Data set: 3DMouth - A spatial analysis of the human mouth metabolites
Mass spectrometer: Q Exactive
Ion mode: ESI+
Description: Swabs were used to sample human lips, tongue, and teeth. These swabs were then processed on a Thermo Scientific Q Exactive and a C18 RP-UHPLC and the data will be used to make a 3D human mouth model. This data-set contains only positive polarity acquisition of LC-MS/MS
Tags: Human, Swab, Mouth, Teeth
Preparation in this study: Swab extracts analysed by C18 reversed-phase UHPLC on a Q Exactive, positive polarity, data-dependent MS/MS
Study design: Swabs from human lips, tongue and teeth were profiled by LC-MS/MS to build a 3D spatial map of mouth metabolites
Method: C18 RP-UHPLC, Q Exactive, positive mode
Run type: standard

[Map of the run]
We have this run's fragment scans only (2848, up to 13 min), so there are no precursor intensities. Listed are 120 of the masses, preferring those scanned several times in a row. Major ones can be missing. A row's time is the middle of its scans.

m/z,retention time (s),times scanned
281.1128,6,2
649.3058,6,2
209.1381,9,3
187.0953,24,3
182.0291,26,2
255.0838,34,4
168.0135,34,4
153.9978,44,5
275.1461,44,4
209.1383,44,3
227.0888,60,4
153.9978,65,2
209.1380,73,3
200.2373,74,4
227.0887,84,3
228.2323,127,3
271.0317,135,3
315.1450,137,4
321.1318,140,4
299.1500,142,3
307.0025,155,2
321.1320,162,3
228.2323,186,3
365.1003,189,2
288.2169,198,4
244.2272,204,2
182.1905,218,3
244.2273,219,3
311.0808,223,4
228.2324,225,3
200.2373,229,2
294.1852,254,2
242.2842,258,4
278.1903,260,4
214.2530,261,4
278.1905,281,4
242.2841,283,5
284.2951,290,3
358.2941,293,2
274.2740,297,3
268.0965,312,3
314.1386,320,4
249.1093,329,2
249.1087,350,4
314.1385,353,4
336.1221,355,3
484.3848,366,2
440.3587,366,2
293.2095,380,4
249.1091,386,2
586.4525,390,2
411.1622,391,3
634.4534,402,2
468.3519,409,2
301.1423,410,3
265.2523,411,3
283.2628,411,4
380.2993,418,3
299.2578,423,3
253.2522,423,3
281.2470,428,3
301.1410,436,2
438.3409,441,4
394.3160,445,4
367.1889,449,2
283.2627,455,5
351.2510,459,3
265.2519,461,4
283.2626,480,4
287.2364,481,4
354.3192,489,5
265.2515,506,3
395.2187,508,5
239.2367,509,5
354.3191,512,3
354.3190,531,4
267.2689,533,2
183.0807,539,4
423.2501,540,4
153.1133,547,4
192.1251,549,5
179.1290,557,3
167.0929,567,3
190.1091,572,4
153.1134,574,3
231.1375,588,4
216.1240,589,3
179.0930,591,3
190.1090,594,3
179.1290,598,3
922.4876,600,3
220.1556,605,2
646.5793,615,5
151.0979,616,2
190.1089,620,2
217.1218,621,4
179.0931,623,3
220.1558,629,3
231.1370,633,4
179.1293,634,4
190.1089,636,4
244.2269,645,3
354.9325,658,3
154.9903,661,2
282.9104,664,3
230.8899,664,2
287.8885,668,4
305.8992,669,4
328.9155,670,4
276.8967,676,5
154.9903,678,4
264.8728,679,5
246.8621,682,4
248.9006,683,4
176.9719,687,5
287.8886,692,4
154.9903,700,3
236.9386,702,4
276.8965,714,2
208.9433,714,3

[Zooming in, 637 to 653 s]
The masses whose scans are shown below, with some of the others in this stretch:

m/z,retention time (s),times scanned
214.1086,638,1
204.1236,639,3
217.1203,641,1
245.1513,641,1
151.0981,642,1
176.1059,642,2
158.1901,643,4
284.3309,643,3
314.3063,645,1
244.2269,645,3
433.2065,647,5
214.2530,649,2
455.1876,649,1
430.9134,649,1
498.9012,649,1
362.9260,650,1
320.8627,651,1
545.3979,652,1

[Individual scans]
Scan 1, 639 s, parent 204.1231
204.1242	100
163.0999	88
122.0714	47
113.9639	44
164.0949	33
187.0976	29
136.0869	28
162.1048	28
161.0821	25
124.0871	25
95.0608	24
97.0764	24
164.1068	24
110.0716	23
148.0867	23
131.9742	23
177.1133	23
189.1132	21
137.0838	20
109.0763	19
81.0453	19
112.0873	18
The ion is C10H14N5+. This scan alone may not settle the call. Estimated probability 0.96.
Peak formulas, by exact mass: 81.0453 C4H5N2+; 95.0608 C5H7N2+; 97.0764 C5H9N2+; 109.0763 C6H9N2+; 110.0716 C5H8N3+; 112.0873 C5H10N3+; 122.0714 C6H8N3+; 124.0871 C6H10N3+; 136.0869 C7H10N3+; 137.0838 C6H9N4+; 148.0867 C8H10N3+; 161.0821 C8H9N4+; 163.0999 C8H11N4+; 164.0949 C7H10N5+; 187.0976 C10H11N4+; 204.1242 precursor

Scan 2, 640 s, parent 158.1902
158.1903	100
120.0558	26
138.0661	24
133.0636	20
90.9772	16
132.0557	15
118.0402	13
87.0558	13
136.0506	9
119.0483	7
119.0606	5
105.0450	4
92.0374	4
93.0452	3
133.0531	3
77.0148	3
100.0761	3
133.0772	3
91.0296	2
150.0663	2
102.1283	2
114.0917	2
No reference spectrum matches. No formula scored well. Small ions: 102.1283 C6H16N+.

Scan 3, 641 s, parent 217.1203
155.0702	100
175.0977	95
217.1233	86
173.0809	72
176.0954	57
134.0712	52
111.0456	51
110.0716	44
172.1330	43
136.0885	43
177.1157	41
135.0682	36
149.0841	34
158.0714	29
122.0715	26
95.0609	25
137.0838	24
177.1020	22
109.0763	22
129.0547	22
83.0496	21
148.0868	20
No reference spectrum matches. No formula scored well. Small ions: 111.0456 C6H7O2+, 109.0763 C6H9N2+, 95.0609 C5H7N2+.

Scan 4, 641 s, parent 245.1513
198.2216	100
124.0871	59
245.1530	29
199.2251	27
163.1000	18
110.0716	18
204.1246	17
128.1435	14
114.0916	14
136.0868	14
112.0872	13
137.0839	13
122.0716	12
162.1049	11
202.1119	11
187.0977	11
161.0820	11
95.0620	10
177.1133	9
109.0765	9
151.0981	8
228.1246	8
The ion is C12H17N6+. Another ion of the same compound would help confirm this.

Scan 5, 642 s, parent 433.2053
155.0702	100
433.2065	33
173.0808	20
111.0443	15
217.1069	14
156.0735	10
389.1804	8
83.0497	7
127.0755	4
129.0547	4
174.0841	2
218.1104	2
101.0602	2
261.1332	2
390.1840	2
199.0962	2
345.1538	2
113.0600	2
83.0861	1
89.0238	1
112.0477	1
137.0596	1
Tentatively 1,4,7,14,17,20-hexaoxacyclohexacosane-8,13,21,26-tetrone, O=C1CCCCC(=O)OCCOCCOC(=O)CCCCC(=O)OCCOCCO1 (C20H32O10, [M+H]+). Estimated probability 0.67. Class: Carboxylic acids and derivatives.
Structure candidates for C20H32O10 [M+H]+, most likely first: 1,4,7,14,17,20-hexaoxacyclohexacosane-8,13,21,26-tetrone, O=C1CCCCC(=O)OCCOCCOC(=O)CCCCC(=O)OCCOCCO1 (0.67); none of these (0.33)
Peak formulas, by exact mass: 83.0497 C5H7O+; 111.0443 C6H7O2+; 127.0755 C7H11O2+; 129.0547 C6H9O3+; 155.0702 C8H11O3+; 173.0808 C8H13O4+; 217.1069 C10H17O5+; 389.1804 C18H29O9+; 433.2065 precursor

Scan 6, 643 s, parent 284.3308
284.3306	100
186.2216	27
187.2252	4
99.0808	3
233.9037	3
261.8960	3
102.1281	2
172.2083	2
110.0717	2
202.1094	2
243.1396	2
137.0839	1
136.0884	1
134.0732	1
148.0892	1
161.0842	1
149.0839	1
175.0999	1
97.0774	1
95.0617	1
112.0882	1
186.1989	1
Tentative composition C19H42N+. This scan alone may not settle the call. Estimated probability 0.81.
Peak formulas, by exact mass: 102.1281 C6H16N+; 186.2216 C12H28N+; 284.3306 precursor

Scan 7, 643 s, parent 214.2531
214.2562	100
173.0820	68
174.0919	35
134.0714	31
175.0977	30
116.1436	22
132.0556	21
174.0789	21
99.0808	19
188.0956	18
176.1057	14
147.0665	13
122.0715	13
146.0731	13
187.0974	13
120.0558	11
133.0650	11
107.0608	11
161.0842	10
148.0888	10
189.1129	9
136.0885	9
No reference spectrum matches. No formula scored well. Small ions: 116.1436 C7H18N+.

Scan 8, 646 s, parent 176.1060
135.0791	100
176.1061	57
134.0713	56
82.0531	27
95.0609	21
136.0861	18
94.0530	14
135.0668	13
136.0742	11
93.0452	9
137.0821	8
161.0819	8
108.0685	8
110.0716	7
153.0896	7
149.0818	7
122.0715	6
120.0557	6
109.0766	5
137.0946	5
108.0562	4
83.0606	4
Tentative composition C11H14NO+. This scan alone may not settle the call.

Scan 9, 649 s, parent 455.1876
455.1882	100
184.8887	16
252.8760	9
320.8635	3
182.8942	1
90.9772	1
The ion is C20H32NaO10+. Another ion of the same compound would help confirm this.

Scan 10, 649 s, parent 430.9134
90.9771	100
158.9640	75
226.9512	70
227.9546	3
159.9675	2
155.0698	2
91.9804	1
Likely salt cluster ion. Estimated probability 0.80.

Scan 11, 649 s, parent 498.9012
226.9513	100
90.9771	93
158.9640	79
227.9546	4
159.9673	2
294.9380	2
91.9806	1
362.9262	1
Likely salt cluster ion. Estimated probability 0.96.

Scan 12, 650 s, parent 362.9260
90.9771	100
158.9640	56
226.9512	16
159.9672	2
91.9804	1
Likely salt cluster ion. Estimated probability 0.94.

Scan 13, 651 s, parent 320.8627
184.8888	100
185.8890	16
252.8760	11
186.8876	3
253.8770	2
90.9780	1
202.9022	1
Likely inorganic or metal-containing ion. Estimated probability 0.80.

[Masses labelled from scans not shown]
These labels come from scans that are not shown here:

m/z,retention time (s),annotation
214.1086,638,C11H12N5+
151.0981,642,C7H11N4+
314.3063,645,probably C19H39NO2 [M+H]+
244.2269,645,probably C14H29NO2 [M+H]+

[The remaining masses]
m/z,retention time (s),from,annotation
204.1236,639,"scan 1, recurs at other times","probably C10H14N5+ (perhaps background, or a peak's tail)"
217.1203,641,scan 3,not assigned
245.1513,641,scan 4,probably C12H17N6+
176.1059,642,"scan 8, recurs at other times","tentatively C11H14NO+ (perhaps background, or a peak's tail)"
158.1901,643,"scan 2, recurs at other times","not assigned (perhaps background, or a peak's tail)"
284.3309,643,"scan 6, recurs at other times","tentatively C19H42N+ (perhaps background, or a peak's tail)"
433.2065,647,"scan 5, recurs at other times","tentatively 1,4,7,14,17,20-hexaoxacyclohexacosane-8,13,21,26-tetrone, C20H32O10 [M+H]+, usually a lab contaminant (perhaps background, or a peak's tail)"
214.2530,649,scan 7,not assigned
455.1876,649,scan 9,probably C20H32NaO10+
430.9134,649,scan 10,probably a salt cluster ion
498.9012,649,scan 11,probably a salt cluster ion
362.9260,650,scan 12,probably a salt cluster ion
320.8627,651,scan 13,probably an inorganic or metal-containing ion
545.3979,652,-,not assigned